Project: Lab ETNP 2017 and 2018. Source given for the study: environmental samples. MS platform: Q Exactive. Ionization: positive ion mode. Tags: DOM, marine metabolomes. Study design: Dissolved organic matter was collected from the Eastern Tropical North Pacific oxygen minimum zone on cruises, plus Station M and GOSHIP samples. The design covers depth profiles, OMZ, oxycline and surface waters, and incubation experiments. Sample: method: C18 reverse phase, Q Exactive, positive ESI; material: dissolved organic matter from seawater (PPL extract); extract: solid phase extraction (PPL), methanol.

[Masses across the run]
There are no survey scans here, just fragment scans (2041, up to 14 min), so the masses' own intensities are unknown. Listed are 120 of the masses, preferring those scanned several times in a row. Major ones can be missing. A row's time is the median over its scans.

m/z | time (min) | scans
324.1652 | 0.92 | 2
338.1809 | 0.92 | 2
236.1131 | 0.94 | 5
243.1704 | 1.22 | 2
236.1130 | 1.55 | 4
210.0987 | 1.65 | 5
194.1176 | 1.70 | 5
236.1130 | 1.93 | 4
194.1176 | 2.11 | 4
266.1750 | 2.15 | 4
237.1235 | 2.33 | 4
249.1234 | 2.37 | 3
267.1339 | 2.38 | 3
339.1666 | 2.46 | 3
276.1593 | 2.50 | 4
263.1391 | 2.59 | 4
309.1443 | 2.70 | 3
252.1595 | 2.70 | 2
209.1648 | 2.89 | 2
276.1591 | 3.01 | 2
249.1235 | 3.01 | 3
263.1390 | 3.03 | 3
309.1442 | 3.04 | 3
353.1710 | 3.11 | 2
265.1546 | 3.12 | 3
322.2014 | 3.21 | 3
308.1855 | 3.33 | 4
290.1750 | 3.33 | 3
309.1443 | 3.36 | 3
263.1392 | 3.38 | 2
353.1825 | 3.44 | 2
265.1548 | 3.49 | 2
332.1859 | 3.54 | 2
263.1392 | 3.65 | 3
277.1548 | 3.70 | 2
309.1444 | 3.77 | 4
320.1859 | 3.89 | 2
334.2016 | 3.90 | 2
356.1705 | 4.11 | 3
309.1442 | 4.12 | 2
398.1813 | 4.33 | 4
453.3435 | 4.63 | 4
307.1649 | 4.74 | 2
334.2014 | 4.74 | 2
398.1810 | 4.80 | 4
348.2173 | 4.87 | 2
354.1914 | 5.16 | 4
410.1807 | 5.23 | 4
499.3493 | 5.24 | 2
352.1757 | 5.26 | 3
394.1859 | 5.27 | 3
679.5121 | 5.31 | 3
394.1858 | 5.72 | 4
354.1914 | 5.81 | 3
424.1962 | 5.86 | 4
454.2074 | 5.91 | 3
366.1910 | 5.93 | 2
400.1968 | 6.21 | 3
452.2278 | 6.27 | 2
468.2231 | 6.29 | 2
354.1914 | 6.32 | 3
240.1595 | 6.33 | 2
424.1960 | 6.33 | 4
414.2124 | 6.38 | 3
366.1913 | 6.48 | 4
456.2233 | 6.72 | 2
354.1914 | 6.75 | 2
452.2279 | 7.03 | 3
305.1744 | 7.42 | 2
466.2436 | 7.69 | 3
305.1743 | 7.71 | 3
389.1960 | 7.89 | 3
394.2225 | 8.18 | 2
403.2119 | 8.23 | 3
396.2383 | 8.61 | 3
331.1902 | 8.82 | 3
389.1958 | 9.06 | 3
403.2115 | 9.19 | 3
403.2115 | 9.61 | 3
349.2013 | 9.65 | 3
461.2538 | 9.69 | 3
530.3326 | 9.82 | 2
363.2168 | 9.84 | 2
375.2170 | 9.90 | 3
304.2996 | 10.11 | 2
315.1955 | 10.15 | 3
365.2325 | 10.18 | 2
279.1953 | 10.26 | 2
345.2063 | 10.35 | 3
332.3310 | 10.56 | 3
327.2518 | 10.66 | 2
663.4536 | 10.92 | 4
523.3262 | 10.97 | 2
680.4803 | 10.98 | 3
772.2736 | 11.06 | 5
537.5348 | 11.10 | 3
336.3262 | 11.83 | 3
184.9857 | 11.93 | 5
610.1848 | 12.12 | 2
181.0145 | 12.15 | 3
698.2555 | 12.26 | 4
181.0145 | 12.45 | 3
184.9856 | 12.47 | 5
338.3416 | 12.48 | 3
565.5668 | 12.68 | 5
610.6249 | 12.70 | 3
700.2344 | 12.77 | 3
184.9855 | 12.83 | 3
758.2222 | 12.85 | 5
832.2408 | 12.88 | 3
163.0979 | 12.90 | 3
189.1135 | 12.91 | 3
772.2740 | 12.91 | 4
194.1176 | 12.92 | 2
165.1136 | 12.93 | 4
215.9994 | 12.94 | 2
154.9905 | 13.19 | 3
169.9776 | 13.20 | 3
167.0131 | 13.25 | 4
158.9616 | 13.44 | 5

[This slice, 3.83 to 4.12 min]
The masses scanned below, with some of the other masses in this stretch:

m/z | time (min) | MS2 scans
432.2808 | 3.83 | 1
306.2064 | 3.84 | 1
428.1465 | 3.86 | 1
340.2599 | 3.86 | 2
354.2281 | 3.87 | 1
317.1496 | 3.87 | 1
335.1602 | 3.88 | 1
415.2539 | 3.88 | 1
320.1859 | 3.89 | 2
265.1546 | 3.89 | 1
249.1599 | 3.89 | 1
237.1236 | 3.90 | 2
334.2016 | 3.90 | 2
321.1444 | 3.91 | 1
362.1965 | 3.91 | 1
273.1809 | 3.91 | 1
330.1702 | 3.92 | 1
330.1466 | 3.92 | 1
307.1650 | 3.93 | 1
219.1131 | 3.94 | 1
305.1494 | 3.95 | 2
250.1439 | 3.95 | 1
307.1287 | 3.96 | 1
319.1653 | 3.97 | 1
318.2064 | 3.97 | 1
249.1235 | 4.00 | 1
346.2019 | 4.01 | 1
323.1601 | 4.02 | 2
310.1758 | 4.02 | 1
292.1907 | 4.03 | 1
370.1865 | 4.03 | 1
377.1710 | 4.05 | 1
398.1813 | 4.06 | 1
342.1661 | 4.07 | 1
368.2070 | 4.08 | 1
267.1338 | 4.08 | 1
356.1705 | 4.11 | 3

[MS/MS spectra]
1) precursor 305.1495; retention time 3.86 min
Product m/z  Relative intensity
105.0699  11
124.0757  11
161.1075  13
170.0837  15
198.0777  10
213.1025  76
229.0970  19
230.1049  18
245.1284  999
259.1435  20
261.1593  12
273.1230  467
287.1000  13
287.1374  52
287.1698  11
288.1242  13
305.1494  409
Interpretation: The ion is C16H21N2O4+. Estimated probability 1.00.
Peaks:
  213.1025 = C13H13N2O+ (C3H8O3 lost)
  245.1284 = C14H17N2O2+ (C2H4O2 lost)
  273.1230 = C15H17N2O3+ (CH4O lost)
  305.1494 = precursor

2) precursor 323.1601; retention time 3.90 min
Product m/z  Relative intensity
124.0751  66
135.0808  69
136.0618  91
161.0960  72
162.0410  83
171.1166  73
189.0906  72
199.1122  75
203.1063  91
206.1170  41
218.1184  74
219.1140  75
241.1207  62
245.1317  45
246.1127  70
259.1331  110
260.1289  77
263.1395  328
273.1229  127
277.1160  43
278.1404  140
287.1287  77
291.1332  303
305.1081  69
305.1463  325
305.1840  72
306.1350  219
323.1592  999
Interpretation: The ion is C16H23N2O5+. Estimated probability 0.97.
Peaks:
  124.0751 = C7H10NO+
  135.0808 = C9H11O+
  161.0960 = C11H13O+
  171.1166 = C13H15+
  189.0906 = C12H13O2+
  199.1122 = C14H15O+
  203.1063 = C13H15O2+
  206.1170 = C12H16NO2+
  218.1184 = C13H16NO2+
  246.1127 = C14H16NO3+ (C2H7NO2 lost)
  260.1289 = C15H18NO3+ (CH5NO2 lost)
  263.1395 = C14H19N2O3+ (C2H4O2 lost)
  273.1229 = C15H17N2O3+
  291.1332 = C15H19N2O4+ (CH4O lost)
  323.1592 = precursor

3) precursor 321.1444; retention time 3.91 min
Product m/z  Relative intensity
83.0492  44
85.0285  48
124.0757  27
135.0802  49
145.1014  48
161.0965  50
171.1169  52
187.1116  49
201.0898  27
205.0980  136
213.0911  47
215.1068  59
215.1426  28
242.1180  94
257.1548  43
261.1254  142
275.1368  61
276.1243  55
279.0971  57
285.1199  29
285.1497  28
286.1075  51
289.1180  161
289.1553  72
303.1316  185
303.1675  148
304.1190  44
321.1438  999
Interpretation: Likely formula C16H20N2O5 ([M+H]+, ion C16H21N2O5+). Estimated probability 0.78.
Peaks:
  83.0492 = C5H7O+
  85.0285 = C4H5O2+
  124.0757 = C7H10NO+
  135.0802 = C9H11O+
  145.1014 = C11H13+
  161.0965 = C11H13O+
  171.1169 = C13H15+
  187.1116 = C13H15O+
  205.0980 = C11H13N2O2+
  213.0911 = C14H13O2+
  215.1068 = C14H15O2+
  215.1426 = C15H19O+
  242.1180 = C15H16NO2+ (CH5NO3 lost)
  279.0971 = C13H15N2O5+ (C3H6 lost)
  286.1075 = C16H16NO4+ (H2O + NH3 lost)
  289.1180 = C15H17N2O4+ (CH4O lost)
  321.1438 = precursor

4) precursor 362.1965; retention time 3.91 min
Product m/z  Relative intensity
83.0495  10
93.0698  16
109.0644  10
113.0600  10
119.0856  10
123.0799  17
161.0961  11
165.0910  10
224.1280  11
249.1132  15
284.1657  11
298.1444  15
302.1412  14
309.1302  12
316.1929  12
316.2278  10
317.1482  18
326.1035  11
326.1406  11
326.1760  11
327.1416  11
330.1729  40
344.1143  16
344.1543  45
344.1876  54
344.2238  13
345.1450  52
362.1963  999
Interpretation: Tentative composition C20H28NO5+.

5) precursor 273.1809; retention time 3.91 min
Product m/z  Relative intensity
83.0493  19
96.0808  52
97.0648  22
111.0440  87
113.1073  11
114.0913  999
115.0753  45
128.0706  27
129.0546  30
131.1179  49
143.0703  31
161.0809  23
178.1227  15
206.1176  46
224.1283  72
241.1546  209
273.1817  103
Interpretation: Likely formula C13H24N2O4 ([M+H]+, ion C13H25N2O4+). Estimated probability 0.99. Class: Fatty Acyls.
Peaks:
  96.0808 = C6H10N+
  111.0440 = C6H7O2+
  114.0913 = C6H12NO+
  115.0753 = C6H11O2+
  131.1179 = C6H15N2O+
  206.1176 = C12H16NO2+
  224.1283 = C12H18NO3+
  241.1546 = C12H21N2O3+ (CH4O lost)
  273.1817 = precursor
Possible structures for C13H24N2O4 [M+H]+ (probability):
  NC(=O)CCCCCNC(=O)CCCCCC(=O)O (in silico): 0.07
  COC(=O)CCCCC(=O)NCCCCCC(N)=O (in silico): 0.05
  other: 0.88

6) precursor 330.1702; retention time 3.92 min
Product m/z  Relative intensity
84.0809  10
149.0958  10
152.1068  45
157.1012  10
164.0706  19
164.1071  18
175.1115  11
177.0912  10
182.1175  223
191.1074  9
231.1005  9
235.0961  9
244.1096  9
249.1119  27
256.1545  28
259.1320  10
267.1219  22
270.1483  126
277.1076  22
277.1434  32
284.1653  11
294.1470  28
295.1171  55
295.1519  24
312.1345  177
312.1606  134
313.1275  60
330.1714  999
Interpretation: Tentative composition C19H24NO4+.

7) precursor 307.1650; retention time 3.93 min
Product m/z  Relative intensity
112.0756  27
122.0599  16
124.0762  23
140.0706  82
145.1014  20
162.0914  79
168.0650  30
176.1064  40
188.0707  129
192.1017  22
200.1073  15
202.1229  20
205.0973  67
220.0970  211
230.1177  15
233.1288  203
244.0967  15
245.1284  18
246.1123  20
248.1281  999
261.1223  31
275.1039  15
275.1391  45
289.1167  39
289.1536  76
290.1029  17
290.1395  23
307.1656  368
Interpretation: The ion is C16H23N2O4+. Estimated probability 0.99.
Peaks:
  140.0706 = C7H10NO2+
  162.0914 = C10H12NO+
  176.1064 = C11H14NO+
  188.0707 = C11H10NO2+
  205.0973 = C11H13N2O2+
  220.0970 = C12H14NO3+ (C4H9NO lost)
  233.1288 = C13H17N2O2+ (C3H6O2 lost)
  248.1281 = C14H18NO3+ (C2H5NO lost)
  275.1391 = C15H19N2O3+ (CH4O lost)
  307.1656 = precursor

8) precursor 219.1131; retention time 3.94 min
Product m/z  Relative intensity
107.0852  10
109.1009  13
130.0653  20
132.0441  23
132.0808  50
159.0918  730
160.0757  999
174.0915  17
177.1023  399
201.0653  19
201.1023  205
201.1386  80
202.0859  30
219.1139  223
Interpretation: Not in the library, but it fragments like C5:0 Serotonin (CCCCC(=O)NCCc1c[nH]c2ccc(O)cc12) offset by -42.0470 = -C3H6. That gives C12H14N2O2 ([M+H]+). Treat the relationship as a lead only.
Peaks:
  132.0441 = C8H6NO+ (C4H9NO lost)
  132.0808 = C9H10N+ (C3H5NO2 lost)
  159.0918 = C10H11N2+ (C2H4O2 lost)
  160.0757 = C10H10NO+ (C2H5NO lost)
  177.1023 = C10H13N2O+ (C2H2O lost)
  201.1023 = C12H13N2O+ (H2O lost)
  202.0859 = C12H12NO2+ (NH3 lost)
  219.1139 = precursor

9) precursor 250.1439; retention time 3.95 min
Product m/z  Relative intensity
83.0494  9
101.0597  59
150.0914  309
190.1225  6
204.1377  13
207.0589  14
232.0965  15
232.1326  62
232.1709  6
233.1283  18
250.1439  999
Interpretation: The ion is C14H20NO3+. Estimated probability 1.00.
Peaks:
  101.0597 = C5H9O2+
  150.0914 = C9H12NO+
  204.1377 = C13H18NO+ (CH2O2 lost)
  232.1326 = C14H18NO2+ (H2O lost)
  250.1439 = precursor

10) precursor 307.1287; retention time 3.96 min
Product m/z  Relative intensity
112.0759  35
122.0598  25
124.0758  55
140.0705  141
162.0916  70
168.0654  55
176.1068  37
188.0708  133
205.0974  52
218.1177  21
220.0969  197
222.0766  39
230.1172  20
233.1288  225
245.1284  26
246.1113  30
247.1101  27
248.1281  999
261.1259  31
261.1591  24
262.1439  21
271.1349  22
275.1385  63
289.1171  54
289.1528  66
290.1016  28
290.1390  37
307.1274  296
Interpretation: Tentative composition C15H19N2O5+. Estimated probability 0.83.
Peaks:
  124.0758 = C7H10NO+
  140.0705 = C7H10NO2+
  162.0916 = C10H12NO+
  168.0654 = C8H10NO3+
  188.0708 = C11H10NO2+
  205.0974 = C11H13N2O2+
  220.0969 = C12H14NO3+ (C3H5NO2 lost)
  233.1288 = C13H17N2O2+ (C2H2O3 lost)
  248.1281 = C14H18NO3+ (CHNO2 lost)
  307.1274 = precursor

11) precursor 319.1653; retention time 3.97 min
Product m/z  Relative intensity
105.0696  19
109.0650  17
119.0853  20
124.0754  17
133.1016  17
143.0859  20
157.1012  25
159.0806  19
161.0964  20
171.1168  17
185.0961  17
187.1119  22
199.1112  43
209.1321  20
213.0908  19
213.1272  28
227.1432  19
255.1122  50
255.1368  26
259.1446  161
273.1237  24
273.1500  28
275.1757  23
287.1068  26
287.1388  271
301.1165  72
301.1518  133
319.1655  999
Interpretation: Tentative composition C17H23N2O4+. Estimated probability 0.77.
Peaks:
  105.0696 = C8H9+
  109.0650 = C7H9O+
  119.0853 = C9H11+
  124.0754 = C7H10NO+
  133.1016 = C10H13+
  143.0859 = C11H11+
  157.1012 = C12H13+
  159.0806 = C11H11O+
  161.0964 = C11H13O+
  171.1168 = C13H15+
  185.0961 = C13H13O+
  187.1119 = C13H15O+
  199.1112 = C14H15O+
  209.1321 = C16H17+
  213.0908 = C14H13O2+
  213.1272 = C15H17O+
  227.1432 = C16H19O+ (CH4N2O3 lost)
  255.1122 = C15H15N2O2+
  259.1446 = C15H19N2O2+ (C2H4O2 lost)
  273.1237 = C15H17N2O3+ (C2H6O lost)
  275.1757 = C16H23N2O2+ (CO2 lost)
  287.1388 = C16H19N2O3+ (CH4O lost)
  319.1655 = precursor

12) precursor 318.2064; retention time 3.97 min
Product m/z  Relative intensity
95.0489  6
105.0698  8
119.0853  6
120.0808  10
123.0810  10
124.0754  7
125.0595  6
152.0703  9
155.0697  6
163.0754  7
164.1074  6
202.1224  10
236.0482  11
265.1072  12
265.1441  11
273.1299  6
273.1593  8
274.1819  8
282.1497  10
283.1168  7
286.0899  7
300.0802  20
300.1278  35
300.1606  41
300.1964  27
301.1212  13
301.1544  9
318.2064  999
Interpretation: Tentative composition C19H28NO3+.

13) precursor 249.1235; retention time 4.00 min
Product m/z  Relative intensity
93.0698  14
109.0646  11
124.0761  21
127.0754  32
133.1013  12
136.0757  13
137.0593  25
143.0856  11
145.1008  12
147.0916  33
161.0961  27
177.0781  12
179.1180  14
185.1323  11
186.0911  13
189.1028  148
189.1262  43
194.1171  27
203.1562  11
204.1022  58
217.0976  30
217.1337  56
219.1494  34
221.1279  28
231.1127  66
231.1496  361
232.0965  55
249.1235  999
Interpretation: Tentative composition C13H17N2O3+. The call may need more than this one scan.

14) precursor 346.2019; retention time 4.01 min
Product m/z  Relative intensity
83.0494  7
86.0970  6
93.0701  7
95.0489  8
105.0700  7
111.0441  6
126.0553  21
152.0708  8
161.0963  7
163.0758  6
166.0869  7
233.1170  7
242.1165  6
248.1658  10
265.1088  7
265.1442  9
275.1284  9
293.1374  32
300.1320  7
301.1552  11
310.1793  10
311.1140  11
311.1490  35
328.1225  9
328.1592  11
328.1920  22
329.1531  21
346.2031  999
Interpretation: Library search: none. Formula: undetermined. Precursor loses H2O to 328.1920. Small ions: 152.0708 C8H10NO2+, 126.0553 C6H8NO2+, 111.0441 C6H7O2+, 105.0700 C8H9+, 95.0489 C6H7O+, 93.0701 C7H9+, 83.0494 C5H7O+.

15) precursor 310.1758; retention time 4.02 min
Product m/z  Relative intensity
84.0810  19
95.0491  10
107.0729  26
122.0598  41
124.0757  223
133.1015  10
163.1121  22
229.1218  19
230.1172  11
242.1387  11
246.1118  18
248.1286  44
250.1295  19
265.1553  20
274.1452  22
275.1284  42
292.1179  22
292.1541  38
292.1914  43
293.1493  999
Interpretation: Tentative composition C15H24N3O4+. Estimated probability 0.65.
Peaks:
  122.0598 = C7H8NO+
  124.0757 = C7H10NO+
  248.1286 = C14H18NO3+ (CH6N2O lost)
  293.1493 = C15H21N2O4+ (NH3 lost)

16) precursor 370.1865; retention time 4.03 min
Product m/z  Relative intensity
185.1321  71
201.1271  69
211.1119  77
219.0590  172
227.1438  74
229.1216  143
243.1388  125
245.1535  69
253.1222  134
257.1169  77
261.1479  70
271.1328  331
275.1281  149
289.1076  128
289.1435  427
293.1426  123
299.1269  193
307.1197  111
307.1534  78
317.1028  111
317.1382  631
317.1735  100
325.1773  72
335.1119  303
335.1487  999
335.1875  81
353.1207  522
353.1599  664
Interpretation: The ion is C18H28NO7+. Estimated probability 1.00.
Peaks:
  185.1321 = C14H17+
  201.1271 = C14H17O+
  211.1119 = C15H15O+
  227.1438 = C16H19O+
  229.1216 = C15H17O2+
  243.1388 = C16H19O2+
  245.1535 = C16H21O2+
  253.1222 = C17H17O2+
  257.1169 = C16H17O3+
  261.1479 = C16H21O3+
  271.1328 = C17H19O3+
  275.1281 = C16H19O4+
  289.1076 = C16H17O5+
  289.1435 = C17H21O4+
  299.1269 = C18H19O4+
  307.1534 = C17H23O5+ (CH5NO2 lost)
  317.1382 = C18H21O5+ (2 H2O + NH3 lost)
  335.1487 = C18H23O6+ (H2O + NH3 lost)
  353.1599 = C18H25O7+ (NH3 lost)

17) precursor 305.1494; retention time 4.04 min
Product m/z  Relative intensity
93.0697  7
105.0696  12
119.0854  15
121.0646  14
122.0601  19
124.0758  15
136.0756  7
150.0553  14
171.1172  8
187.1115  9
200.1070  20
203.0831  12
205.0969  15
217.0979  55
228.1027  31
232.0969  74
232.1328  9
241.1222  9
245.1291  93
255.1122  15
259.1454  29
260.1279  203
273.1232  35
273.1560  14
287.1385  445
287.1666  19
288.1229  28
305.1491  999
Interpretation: Likely formula C16H20N2O4 ([M+H]+, ion C16H21N2O4+). Estimated probability 0.77.
Peaks:
  122.0601 = C7H8NO+
  200.1070 = C13H14NO+
  217.0979 = C12H13N2O2+ (C4H8O2 lost)
  228.1027 = C14H14NO2+ (C2H7NO2 lost)
  232.0969 = C13H14NO3+ (C3H7NO lost)
  245.1291 = C14H17N2O2+ (C2H4O2 lost)
  260.1279 = C15H18NO3+ (CH3NO lost)
  273.1232 = C15H17N2O3+ (CH4O lost)
  287.1385 = C16H19N2O3+ (H2O lost)
  288.1229 = C16H18NO4+ (NH3 lost)
  305.1491 = precursor

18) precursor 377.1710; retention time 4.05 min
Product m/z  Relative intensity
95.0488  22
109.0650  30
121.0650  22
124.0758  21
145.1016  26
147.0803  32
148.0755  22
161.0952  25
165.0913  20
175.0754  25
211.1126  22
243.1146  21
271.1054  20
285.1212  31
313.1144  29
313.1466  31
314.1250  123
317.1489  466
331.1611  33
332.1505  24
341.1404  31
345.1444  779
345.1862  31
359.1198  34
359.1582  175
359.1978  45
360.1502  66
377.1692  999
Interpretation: Likely formula C19H24N2O6 ([M+H]+, ion C19H25N2O6+). Estimated probability 0.93.
Peaks:
  147.0803 = C10H11O+
  317.1489 = C17H21N2O4+ (C2H4O2 lost)
  345.1444 = C18H21N2O5+ (CH4O lost)
  377.1692 = precursor

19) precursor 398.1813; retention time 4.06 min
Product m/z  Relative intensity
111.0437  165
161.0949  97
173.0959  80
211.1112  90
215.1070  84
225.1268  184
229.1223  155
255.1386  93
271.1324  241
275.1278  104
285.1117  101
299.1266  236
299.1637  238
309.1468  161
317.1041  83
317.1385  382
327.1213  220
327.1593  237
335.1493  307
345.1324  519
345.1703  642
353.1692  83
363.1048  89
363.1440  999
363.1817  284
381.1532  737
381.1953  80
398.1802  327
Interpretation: Likely formula C19H24O8 ([M+NH4]+, ion C19H28NO8+). Estimated probability 0.95.
Peaks:
  111.0437 = C6H7O2+
  173.0959 = C12H13O+
  211.1112 = C15H15O+
  215.1070 = C14H15O2+
  225.1268 = C16H17O+
  229.1223 = C15H17O2+
  255.1386 = C17H19O2+
  271.1324 = C17H19O3+
  275.1278 = C16H19O4+
  285.1117 = C17H17O4+
  317.1385 = C18H21O5+
  335.1493 = C18H23O6+ (CH5NO2 lost)
  345.1324 = C19H21O6+ (2 H2O + NH3 lost)
  363.1440 = C19H23O7+ (H2O + NH3 lost)
  381.1532 = C19H25O8+ (NH3 lost)
  398.1802 = precursor

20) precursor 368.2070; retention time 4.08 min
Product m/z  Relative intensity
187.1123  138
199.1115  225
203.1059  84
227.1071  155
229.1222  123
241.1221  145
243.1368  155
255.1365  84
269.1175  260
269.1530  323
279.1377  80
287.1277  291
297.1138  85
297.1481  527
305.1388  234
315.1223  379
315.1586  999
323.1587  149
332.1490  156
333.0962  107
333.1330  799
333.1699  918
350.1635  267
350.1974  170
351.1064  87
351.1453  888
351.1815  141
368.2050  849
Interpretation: Likely formula C19H26O6 ([M+NH4]+, ion C19H30NO6+). Estimated probability 0.97.
Peaks:
  187.1123 = C13H15O+
  199.1115 = C14H15O+
  203.1059 = C13H15O2+
  241.1221 = C16H17O2+
  269.1175 = C17H17O3+
  269.1530 = C18H21O2+
  279.1377 = C19H19O2+
  287.1277 = C17H19O4+
  297.1481 = C19H21O3+
  305.1388 = C17H21O5+
  315.1586 = C19H23O4+ (2 H2O + NH3 lost)
  333.1699 = C19H25O5+ (H2O + NH3 lost)
  350.1974 = C19H28NO5+ (H2O lost)
  368.2050 = precursor

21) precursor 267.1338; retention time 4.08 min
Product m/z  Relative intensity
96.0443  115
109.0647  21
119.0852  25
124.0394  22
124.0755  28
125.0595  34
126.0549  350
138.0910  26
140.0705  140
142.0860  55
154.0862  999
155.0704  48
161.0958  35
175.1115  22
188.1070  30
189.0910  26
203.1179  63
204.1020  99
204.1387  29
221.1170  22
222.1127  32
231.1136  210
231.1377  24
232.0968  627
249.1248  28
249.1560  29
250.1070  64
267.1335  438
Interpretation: The ion is C13H19N2O4+. Estimated probability 0.97.
Peaks:
  96.0443 = C5H6NO+
  126.0549 = C6H8NO2+
  140.0705 = C7H10NO2+
  142.0860 = C7H12NO2+
  154.0862 = C8H12NO2+
  155.0704 = C8H11O3+
  203.1179 = C12H15N2O+ (CH2O2 + H2O lost)
  204.1020 = C12H14NO2+ (CH5NO2 lost)
  231.1136 = C13H15N2O2+ (2 H2O lost)
  232.0968 = C13H14NO3+ (H2O + NH3 lost)
  250.1070 = C13H16NO4+ (NH3 lost)
  267.1335 = precursor

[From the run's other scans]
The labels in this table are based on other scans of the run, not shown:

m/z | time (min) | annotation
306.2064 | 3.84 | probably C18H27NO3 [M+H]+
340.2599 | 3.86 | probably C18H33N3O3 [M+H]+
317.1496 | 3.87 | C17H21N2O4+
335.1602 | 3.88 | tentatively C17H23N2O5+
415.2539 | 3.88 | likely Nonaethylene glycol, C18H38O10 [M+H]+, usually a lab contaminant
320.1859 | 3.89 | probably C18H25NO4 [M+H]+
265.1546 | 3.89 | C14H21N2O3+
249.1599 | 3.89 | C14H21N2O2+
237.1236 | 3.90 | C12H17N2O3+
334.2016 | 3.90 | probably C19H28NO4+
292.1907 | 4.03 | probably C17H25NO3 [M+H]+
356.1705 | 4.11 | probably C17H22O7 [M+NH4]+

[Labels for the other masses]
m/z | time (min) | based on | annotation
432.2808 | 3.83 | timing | probably [M+NH4]+ of the molecule that gives 415.2539 (likely Nonaethylene glycol), usually a lab contaminant
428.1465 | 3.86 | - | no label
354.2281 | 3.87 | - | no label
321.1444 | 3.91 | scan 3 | probably C16H20N2O5 [M+H]+
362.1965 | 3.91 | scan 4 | tentatively C20H28NO5+
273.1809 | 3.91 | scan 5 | probably C13H24N2O4 [M+H]+
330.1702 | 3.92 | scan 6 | tentatively C19H24NO4+
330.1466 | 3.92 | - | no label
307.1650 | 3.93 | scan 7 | C16H23N2O4+
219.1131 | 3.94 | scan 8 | probably C12H14N2O2 [M+H]+
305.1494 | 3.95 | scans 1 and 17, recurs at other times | probably C16H20N2O4 [M+H]+ (perhaps background, or a peak's tail)
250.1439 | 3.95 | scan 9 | C14H20NO3+
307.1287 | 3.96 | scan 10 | tentatively C15H19N2O5+
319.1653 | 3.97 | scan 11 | tentatively C17H23N2O4+
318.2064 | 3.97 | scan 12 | tentatively C19H28NO3+
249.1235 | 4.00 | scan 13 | tentatively C13H17N2O3+
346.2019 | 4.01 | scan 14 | no label
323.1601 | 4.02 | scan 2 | C16H23N2O5+
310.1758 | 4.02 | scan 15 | tentatively C15H24N3O4+
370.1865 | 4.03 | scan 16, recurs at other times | C18H28NO7+ (perhaps background, or a peak's tail)
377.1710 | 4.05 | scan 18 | probably C19H24N2O6 [M+H]+
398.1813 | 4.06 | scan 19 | probably C19H24O8 [M+NH4]+
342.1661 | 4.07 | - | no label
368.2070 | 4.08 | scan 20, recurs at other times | probably C19H26O6 [M+NH4]+ (perhaps background, or a peak's tail)
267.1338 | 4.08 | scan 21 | C13H19N2O4+

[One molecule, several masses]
- At 3.88 min, 2 masses probably come from one molecule, likely Nonaethylene glycol (C18H38O10), usually a lab contaminant: 415.2539 [M+H]+ and 432.2808 [M+NH4]+.